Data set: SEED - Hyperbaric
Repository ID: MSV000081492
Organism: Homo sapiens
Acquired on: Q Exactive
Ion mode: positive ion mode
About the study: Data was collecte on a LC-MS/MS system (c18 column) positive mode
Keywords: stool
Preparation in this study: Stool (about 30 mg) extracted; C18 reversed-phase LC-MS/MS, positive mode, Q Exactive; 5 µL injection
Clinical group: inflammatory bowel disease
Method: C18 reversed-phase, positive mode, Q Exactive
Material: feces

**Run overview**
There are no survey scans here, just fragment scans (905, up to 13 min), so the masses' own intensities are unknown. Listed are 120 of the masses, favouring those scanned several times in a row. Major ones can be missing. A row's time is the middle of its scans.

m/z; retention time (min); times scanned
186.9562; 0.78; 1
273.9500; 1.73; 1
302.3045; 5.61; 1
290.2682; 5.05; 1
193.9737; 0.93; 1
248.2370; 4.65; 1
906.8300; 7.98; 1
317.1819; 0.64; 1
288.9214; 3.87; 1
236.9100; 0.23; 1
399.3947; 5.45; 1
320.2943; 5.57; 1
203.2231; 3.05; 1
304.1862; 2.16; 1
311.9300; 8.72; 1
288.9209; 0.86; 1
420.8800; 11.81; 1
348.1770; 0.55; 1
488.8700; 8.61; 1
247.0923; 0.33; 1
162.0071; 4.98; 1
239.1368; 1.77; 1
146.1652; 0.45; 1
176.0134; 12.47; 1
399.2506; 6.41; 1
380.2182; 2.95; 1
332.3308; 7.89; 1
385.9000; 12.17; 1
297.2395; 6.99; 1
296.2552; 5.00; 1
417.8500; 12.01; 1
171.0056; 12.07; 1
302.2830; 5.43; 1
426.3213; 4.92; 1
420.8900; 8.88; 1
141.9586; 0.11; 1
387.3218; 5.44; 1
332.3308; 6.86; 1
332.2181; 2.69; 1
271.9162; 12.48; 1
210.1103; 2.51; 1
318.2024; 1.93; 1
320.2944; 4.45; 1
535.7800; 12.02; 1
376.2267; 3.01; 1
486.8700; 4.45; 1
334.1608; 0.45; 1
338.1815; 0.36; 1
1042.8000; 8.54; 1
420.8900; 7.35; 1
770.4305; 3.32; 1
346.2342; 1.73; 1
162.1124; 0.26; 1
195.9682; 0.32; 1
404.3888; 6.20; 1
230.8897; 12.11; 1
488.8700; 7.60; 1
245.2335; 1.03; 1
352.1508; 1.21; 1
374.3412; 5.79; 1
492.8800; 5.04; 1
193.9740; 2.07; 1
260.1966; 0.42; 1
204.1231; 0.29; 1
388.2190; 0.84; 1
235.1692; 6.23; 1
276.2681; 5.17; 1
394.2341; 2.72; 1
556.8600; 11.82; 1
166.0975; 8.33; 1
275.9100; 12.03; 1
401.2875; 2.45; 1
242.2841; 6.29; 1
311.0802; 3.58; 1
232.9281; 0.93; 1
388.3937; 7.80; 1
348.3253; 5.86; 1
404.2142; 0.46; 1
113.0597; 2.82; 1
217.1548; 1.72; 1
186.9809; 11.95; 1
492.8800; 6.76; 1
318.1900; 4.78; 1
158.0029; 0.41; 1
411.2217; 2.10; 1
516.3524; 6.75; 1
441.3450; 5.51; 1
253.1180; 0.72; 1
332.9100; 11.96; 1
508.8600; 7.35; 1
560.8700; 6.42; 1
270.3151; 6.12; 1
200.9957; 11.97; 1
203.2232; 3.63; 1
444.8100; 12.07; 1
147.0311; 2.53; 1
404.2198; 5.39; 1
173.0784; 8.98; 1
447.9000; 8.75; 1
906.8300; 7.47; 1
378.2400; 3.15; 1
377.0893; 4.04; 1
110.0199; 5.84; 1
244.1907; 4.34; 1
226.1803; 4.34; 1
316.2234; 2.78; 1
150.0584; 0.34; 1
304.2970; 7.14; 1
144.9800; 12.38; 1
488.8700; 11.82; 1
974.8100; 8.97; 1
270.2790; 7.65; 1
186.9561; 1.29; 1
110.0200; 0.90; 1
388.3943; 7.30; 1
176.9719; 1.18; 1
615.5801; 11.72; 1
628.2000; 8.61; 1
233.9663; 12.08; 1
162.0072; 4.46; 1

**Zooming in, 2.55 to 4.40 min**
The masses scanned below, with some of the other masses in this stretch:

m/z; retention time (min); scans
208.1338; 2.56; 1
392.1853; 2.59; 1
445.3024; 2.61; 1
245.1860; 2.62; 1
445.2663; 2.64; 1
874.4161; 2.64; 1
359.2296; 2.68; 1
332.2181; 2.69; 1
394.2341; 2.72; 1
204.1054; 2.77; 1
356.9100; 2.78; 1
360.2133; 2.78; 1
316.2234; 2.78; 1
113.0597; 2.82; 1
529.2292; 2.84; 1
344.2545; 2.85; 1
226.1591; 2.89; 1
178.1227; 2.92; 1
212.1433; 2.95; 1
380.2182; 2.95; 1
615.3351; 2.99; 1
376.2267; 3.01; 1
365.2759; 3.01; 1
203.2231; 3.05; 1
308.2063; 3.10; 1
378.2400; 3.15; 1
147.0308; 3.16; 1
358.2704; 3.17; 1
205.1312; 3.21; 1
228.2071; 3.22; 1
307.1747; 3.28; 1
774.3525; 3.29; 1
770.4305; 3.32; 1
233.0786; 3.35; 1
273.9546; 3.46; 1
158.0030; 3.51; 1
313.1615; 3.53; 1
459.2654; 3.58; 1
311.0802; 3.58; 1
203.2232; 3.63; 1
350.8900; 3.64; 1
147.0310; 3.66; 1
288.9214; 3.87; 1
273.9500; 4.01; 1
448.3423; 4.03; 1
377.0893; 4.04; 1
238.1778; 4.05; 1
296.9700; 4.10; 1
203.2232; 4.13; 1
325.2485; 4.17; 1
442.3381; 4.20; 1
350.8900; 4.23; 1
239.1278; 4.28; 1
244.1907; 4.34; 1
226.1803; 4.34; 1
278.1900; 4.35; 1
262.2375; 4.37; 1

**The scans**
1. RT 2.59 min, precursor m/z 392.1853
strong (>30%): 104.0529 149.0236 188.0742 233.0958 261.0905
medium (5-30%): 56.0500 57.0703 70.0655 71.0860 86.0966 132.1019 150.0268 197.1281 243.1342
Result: Likely formula C16H29N3O6S ([M+H]+, ion C16H30N3O6S+). (p = 0.76).
Peak assignments: 261.0905 C10H17N2O4S+; 243.1342 C11H19N2O4+; 233.0958 C9H17N2O3S+; 197.1281 C10H17N2O2+; 188.0742 C8H14NO2S+; 149.0236 C8H5O3+; 132.1019 C6H14NO2+; 104.0529 C4H10NS+; 86.0966 C5H12N+; 71.0860 C5H11+; 70.0655 C4H8N+; 57.0703 C4H9+; 56.0500 C3H6N+

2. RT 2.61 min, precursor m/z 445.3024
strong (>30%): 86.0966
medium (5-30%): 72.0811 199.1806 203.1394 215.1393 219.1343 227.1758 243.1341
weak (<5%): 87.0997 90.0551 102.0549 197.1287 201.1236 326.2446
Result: Likely formula C21H40N4O6 ([M+H]+, ion C21H41N4O6+). (p = 0.95).
Peak assignments: 243.1341 C11H19N2O4+; 227.1758 C12H23N2O2+; 219.1343 C9H19N2O4+; 215.1393 C10H19N2O3+; 203.1394 C9H19N2O3+; 199.1806 C11H23N2O+; 102.0549 C4H8NO2+; 86.0966 C5H12N+; 72.0811 C4H10N+

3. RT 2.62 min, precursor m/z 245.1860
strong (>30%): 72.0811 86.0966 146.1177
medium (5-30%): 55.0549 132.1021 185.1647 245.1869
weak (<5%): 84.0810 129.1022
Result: Likely formula C12H24N2O3 ([M+H]+, ion C12H25N2O3+). (p = 1.00). Likely class: Carboxylic acids and derivatives.
Peak assignments: 245.1869 precursor; 185.1647 C10H21N2O+ (loss of C2H4O2); 146.1177 C7H16NO2+ (loss of C5H9NO); 132.1021 C6H14NO2+; 86.0966 C5H12N+; 72.0811 C4H10N+; 55.0549 C4H7+

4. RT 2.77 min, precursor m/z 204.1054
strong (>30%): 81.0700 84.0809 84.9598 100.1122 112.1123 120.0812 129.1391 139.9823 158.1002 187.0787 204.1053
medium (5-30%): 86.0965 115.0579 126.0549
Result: Likely formula C9H17NO2S ([M+H]+, ion C9H18NO2S+). (p = 0.95).
Peak assignments: 204.1053 precursor; 187.0787 C9H15O2S+ (loss of NH3); 158.1002 C8H16NS+ (loss of CH2O2); 126.0549 C6H8NO2+; 120.0812 C8H10N+; 115.0579 C6H11S+ (loss of C3H7NO2); 112.1123 C7H14N+ (loss of C2H4O2S); 100.1122 C6H14N+; 86.0965 C5H12N+; 84.0809 C5H10N+; 81.0700 C6H9+
Possible structures for C9H17NO2S [M+H]+ (probability): 2-pentyl-1,3-thiazolidine-4-carboxylic acid, CCCCCC1NC(C(=O)O)CS1 (0.38); 2-pentan-2-yl-1,3-thiazolidine-4-carboxylic acid, CCCC(C)C1NC(C(=O)O)CS1 (0.18); something else (0.44)

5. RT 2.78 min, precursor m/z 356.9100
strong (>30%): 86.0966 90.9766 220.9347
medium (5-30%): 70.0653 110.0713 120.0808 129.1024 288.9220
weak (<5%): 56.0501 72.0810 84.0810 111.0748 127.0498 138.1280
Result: Unknown.

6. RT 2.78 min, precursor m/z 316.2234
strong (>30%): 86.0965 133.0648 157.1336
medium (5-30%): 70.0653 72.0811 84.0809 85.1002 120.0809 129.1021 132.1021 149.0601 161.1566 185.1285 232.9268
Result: Tentatively Ala-Leu-Ile, CCC(C)C(NC(=O)C(CC(C)C)NC(=O)C(C)N)C(=O)O or a related isomer (C15H29N3O4, [M+H]+). (p = 0.51).
Peak assignments: 185.1285 C9H17N2O2+; 157.1336 C8H17N2O+; 149.0601 C9H9O2+; 133.0648 C9H9O+; 132.1021 C6H14NO2+; 129.1021 C6H13N2O+; 120.0809 C8H10N+; 86.0965 C5H12N+; 84.0809 C5H10N+; 72.0811 C4H10N+; 70.0653 C4H8N+

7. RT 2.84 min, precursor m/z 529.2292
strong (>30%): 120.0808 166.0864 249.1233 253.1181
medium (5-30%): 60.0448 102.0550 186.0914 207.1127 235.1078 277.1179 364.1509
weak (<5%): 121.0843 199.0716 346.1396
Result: Likely formula C26H32N4O8 ([M+H]+, ion C26H33N4O8+). (p = 0.99). Likely class: Polypeptides.
Peak assignments: 364.1509 C17H22N3O6+; 277.1179 C14H17N2O4+; 253.1181 C12H17N2O4+; 249.1233 C13H17N2O3+; 235.1078 C12H15N2O3+; 207.1127 C11H15N2O2+; 186.0914 C12H12NO+; 166.0864 C9H12NO2+; 120.0808 C8H10N+; 102.0550 C4H8NO2+; 60.0448 C2H6NO+
Possible structures for C26H32N4O8 [M+H]+ (probability): NC(Cc1ccccc1)C(=O)NC(CCC(=O)O)C(=O)NC(CO)C(=O)NC(Cc1ccccc1)C(=O)O (in silico) (0.22); something else (0.78)

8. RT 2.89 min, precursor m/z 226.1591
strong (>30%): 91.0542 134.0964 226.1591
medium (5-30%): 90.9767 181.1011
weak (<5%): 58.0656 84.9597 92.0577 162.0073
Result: Ion formula C16H20N+; adduct and structure open. (p = 1.00).
Peak assignments: 226.1591 precursor; 181.1011 C14H13+ (loss of C2H7N); 134.0964 C9H12N+ (loss of C7H8); 91.0542 C7H7+

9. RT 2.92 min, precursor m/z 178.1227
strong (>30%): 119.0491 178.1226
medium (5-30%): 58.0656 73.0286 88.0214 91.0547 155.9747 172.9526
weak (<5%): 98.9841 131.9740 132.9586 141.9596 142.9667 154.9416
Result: Ion formula C11H16NO+; adduct and structure open. (p = 0.99).
Peak assignments: 178.1226 precursor; 119.0491 C8H7O+ (loss of C3H9N); 91.0547 C7H7+ (loss of C4H9NO); 58.0656 C3H8N+

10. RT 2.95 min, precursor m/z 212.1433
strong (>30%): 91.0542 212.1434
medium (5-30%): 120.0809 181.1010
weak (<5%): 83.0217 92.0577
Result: [M+H]+ of C15H17N, probably dibemethine, CN(Cc1ccccc1)Cc1ccccc1. (p = 0.79). Likely class: Benzene and substituted derivatives.
Peak assignments: 212.1434 precursor; 181.1010 C14H13+ (loss of CH5N); 120.0809 C8H10N+ (loss of C7H8); 91.0542 C7H7+ benzyl/tropylium
Possible structures for C15H17N [M+H]+ (probability): dibemethine, CN(Cc1ccccc1)Cc1ccccc1 (0.79); something else (0.21)

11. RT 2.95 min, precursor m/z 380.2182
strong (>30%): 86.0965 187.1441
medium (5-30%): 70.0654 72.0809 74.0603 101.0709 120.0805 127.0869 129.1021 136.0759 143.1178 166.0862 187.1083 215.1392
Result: Likely formula C19H29N3O5 ([M+H]+, ion C19H30N3O5+). (p = 0.98). Likely class: Polypeptides.
Peak assignments: 215.1392 C10H19N2O3+; 187.1441 C9H19N2O2+; 187.1083 C8H15N2O3+; 166.0862 C9H12NO2+; 143.1178 C7H15N2O+; 136.0759 C8H10NO+; 129.1021 C6H13N2O+; 127.0869 C6H11N2O+; 120.0805 C8H10N+; 101.0709 C4H9N2O+; 86.0965 C5H12N+; 74.0603 C3H8NO+; 72.0809 C4H10N+; 70.0654 C4H8N+
Possible structures for C19H29N3O5 [M+H]+ (probability): Thr-Ile-Phe, CCC(C)C(NC(=O)C(N)C(C)O)C(=O)NC(Cc1ccccc1)C(=O)O (0.44); Thr-Leu-Phe, CC(C)CC(NC(=O)C(N)C(C)O)C(=O)NC(Cc1ccccc1)C(=O)O (0.07); something else (0.49)

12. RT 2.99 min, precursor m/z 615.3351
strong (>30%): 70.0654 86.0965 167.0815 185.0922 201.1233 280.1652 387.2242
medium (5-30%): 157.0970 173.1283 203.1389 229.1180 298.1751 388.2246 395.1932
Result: Likely formula C27H46N6O10 ([M+H]+, ion C27H47N6O10+). (p = 1.00).
Peak assignments: 395.1932 C18H27N4O6+; 387.2242 C17H31N4O6+; 298.1751 C12H22N6O3+•; 280.1652 C14H22N3O3+; 229.1180 C10H17N2O4+; 203.1389 C9H19N2O3+; 201.1233 C9H17N2O3+; 185.0922 C8H13N2O3+; 173.1283 C8H17N2O2+; 167.0815 C8H11N2O2+; 157.0970 C7H13N2O2+; 86.0965 C5H12N+; 70.0654 C4H8N+

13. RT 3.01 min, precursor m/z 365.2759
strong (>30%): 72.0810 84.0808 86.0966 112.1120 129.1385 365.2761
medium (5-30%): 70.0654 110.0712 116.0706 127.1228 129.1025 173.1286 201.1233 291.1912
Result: Likely formula C16H36N4O5 ([M+H]+, ion C16H37N4O5+). (p = 0.92). Likely class: Organooxygen compounds.
Peak assignments: 365.2761 precursor; 291.1912 C13H27N2O5+ (loss of C3H10N2); 173.1286 C8H17N2O2+; 129.1385 C7H17N2+; 129.1025 C6H13N2O+; 127.1228 C7H15N2+; 116.0706 C5H10NO2+; 112.1120 C7H14N+; 110.0712 C5H8N3+; 86.0966 C5H12N+; 84.0808 C5H10N+; 72.0810 C4H10N+; 70.0654 C4H8N+

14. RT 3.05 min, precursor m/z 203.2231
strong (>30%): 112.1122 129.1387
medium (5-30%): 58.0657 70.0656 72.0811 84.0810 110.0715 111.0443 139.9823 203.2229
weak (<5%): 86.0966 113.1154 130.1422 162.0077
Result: Level 2: Spermine | C10H26N4 | [M+H]+ | NCCCNCCCCNCCCN Isomers are not excluded. Compound class: Organic nitrogen compounds / Organonitrogen compounds.
Peak assignments: 203.2229 precursor; 129.1387 C7H17N2+ (loss of C3H10N2); 84.0810 C5H10N+; 72.0811 C4H10N+; 70.0656 C4H8N+; 58.0657 C3H8N+

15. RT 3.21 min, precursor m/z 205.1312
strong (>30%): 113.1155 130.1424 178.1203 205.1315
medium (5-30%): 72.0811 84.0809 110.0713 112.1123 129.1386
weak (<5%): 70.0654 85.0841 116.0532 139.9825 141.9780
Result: Likely formula C10H18N2O ([M+Na]+, ion C10H18N2NaO+). This ion alone may not settle the call. (p = 0.91).
Peak assignments: 205.1315 precursor; 178.1203 C9H17NNaO+ (loss of HCN); 129.1386 C7H17N2+ (loss of C3HNaO); 112.1123 C7H14N+ (loss of C3H4NNaO); 84.0809 C5H10N+; 72.0811 C4H10N+

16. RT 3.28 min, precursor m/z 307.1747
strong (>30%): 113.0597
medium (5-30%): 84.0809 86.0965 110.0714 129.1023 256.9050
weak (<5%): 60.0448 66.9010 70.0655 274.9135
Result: Unassigned.

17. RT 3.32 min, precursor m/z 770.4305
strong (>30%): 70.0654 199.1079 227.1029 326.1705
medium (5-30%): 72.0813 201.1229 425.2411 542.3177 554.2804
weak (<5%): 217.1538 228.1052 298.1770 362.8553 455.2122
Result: Likely formula C35H59N7O12 ([M+H]+, ion C35H60N7O12+). (p = 0.94).
Peak assignments: 455.2122 C19H35O12+; 326.1705 C15H24N3O5+; 227.1029 C10H15N2O4+; 201.1229 C9H17N2O3+; 199.1079 C9H15N2O3+; 72.0813 C4H10N+; 70.0654 C4H8N+

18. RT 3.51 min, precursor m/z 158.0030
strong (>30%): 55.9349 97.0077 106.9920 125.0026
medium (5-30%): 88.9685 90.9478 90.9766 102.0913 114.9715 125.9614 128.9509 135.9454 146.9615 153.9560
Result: Unassigned.

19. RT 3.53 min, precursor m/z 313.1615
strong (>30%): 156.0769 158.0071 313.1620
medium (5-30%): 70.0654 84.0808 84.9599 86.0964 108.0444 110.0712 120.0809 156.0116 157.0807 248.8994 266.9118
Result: Not annotated.

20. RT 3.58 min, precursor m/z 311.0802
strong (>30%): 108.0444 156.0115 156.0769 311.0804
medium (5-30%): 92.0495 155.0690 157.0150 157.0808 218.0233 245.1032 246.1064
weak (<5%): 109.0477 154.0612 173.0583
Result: [M+H]+ of Sulfadimethoxine (C12H14N4O4S); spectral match. COc1cc(NS(=O)(=O)c2ccc(N)cc2)nc(OC)n1 The spectrum does not separate it from Sulfadoxine (COc1ncnc(NS(=O)(=O)c2ccc(N)cc2)c1OC). Belongs to Benzenoids / Benzene and substituted derivatives.
Peak assignments: 311.0804 precursor; 245.1032 C12H13N4O2+ (loss of H2O2S); 218.0233 C6H8N3O4S+ (loss of C6H7N); 156.0769 C6H10N3O2+; 156.0115 C6H6NO2S+; 154.0612 C6H8N3O2+; 108.0444 C6H6NO+; 92.0495 C6H6N+

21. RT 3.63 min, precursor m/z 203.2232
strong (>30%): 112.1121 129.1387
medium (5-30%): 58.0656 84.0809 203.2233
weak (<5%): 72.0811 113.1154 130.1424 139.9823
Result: [M+H]+ of Spermine (C10H26N4); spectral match. NCCCNCCCCNCCCN.
Peak assignments: 203.2233 precursor; 129.1387 C7H17N2+ (loss of C3H10N2); 84.0809 C5H10N+; 72.0811 C4H10N+; 58.0656 C3H8N+

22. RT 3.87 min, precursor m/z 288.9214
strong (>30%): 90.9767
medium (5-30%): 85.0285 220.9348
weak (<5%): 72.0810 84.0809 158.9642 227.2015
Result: Likely inorganic or metal-containing ion. (p = 0.80)

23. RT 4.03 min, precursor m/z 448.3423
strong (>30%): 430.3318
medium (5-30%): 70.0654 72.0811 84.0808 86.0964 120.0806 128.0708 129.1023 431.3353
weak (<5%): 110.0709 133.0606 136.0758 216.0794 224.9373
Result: Ion formula C27H46NO4+; adduct and structure open. (p = 1.00). Likely class: Steroids and steroid derivatives.
Peak assignments: 430.3318 C27H44NO3+ (loss of H2O); 128.0708 C6H10NO2+; 120.0806 C8H10N+; 86.0964 C5H12N+; 84.0808 C5H10N+; 72.0811 C4H10N+; 70.0654 C4H8N+

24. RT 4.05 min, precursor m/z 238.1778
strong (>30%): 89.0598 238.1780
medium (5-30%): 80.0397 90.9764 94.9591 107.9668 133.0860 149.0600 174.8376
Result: Ion formula C12H25NNaO2+; adduct and structure open. This ion alone may not settle the call.

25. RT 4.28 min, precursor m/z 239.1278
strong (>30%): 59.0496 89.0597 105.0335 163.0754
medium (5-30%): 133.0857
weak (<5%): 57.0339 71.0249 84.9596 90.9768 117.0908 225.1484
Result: Likely formula C13H18O4 ([M+H]+, ion C13H19O4+). (p = 0.97).
Peak assignments: 163.0754 C10H11O2+ (loss of C3H8O2); 133.0857 C6H13O3+; 105.0335 C7H5O+; 89.0597 C4H9O2+; 59.0496 C3H7O+
Possible structures for C13H18O4 [M+H]+ (probability): 2-[2-(2-methoxyethoxy)ethoxy]-1-phenylethanone, COCCOCCOCC(=O)c1ccccc1 (0.14); 1-(2-hydroxypropoxy)propan-2-yl benzoate, CC(O)COCC(C)OC(=O)c1ccccc1 (0.09); something else (0.77)

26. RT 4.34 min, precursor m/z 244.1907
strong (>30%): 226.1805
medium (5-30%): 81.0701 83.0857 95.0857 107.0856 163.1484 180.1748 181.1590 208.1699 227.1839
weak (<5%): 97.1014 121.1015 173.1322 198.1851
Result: Likely formula C13H25NO3 ([M+H]+, ion C13H26NO3+). (p = 0.99). Likely class: Fatty Acyls.
Peak assignments: 226.1805 C13H24NO2+ (loss of H2O); 208.1699 C13H22NO+ (loss of 2 H2O); 198.1851 C12H24NO+ (loss of CH2O2); 181.1590 C12H21O+ (loss of CH5NO2); 180.1748 C12H22N+ (loss of CH2O2 + H2O); 173.1322 C13H17+; 163.1484 C12H19+; 121.1015 C9H13+; 107.0856 C8H11+; 97.1014 C7H13+; 95.0857 C7H11+; 83.0857 C6H11+; 81.0701 C6H9+
Possible structures for C13H25NO3 [M+H]+ (probability): 13-amino-13-oxotridecanoic acid, NC(=O)CCCCCCCCCCCC(=O)O (in silico) (0.21); something else (0.79)

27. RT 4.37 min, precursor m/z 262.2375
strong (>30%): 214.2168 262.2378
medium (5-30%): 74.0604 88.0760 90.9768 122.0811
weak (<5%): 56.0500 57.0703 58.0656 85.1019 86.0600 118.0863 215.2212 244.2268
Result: Ion formula C14H32NO3+; adduct and structure open. (p = 0.94).
Peak assignments: 262.2378 precursor; 214.2168 C13H28NO+ (loss of CH4O2); 122.0811 C4H12NO3+; 118.0863 C5H12NO2+; 88.0760 C4H10NO+; 74.0604 C3H8NO+; 58.0656 C3H8N+; 57.0703 C4H9+; 56.0500 C3H6N+
Possible structures for C14H32NO3 [M]+ (probability): CCCCCCCCCC[N+](O)(CCO)CCO (in silico) (0.15); something else (0.85)

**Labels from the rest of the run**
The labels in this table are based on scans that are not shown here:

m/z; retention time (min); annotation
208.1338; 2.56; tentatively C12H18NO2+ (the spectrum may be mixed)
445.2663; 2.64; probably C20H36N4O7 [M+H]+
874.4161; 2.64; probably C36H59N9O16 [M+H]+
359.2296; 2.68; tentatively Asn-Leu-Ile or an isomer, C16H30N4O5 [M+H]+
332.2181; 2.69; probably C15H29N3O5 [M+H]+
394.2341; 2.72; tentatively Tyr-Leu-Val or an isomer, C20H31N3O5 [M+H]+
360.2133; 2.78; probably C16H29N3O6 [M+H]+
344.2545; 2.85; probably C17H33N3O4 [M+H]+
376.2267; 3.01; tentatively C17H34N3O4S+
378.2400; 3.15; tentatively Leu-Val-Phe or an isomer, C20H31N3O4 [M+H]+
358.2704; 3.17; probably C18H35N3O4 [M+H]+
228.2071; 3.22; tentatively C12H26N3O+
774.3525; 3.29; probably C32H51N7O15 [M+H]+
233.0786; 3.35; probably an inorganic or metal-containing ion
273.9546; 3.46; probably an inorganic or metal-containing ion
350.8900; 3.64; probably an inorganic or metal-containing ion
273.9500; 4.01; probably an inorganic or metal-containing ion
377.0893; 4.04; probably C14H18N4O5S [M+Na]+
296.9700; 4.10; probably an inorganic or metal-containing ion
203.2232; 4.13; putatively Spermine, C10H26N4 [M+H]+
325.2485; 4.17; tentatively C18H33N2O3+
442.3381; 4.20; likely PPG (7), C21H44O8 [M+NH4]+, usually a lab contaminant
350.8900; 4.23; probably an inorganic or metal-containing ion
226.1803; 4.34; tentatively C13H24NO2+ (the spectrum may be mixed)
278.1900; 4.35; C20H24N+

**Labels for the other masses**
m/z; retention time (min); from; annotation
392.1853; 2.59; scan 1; probably C16H29N3O6S [M+H]+
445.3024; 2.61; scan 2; probably C21H40N4O6 [M+H]+
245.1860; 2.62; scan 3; probably C12H24N2O3 [M+H]+
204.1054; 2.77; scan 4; probably C9H17NO2S [M+H]+
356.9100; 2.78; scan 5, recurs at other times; unlabelled (perhaps background, or a peak's tail)
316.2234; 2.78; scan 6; tentatively Ala-Leu-Ile or an isomer, C15H29N3O4 [M+H]+
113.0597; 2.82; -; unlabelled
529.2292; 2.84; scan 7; probably C26H32N4O8 [M+H]+
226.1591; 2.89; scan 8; C16H20N+
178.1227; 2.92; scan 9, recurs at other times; C11H16NO+ (perhaps background, or a peak's tail)
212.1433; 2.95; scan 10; likely dibemethine, C15H17N [M+H]+
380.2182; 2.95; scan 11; probably C19H29N3O5 [M+H]+
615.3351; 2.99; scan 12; probably C27H46N6O10 [M+H]+
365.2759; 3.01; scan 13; probably C16H36N4O5 [M+H]+
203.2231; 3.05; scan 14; putatively Spermine, C10H26N4 [M+H]+
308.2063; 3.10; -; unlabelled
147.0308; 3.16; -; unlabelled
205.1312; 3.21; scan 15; probably C10H18N2O [M+Na]+
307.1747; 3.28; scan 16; unlabelled
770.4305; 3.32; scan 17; probably C35H59N7O12 [M+H]+
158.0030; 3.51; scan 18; unlabelled
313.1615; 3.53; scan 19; unlabelled
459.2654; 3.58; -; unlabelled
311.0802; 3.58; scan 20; putatively Sulfadimethoxine or an isomer, C12H14N4O4S [M+H]+, often an added standard
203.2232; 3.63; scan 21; putatively Spermine, C10H26N4 [M+H]+
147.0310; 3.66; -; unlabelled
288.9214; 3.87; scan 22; probably an inorganic or metal-containing ion
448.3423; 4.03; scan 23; C27H46NO4+
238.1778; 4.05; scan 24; probably C12H25NNaO2+
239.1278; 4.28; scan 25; probably C13H18O4 [M+H]+
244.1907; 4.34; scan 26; probably C13H25NO3 [M+H]+
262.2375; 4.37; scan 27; C14H32NO3+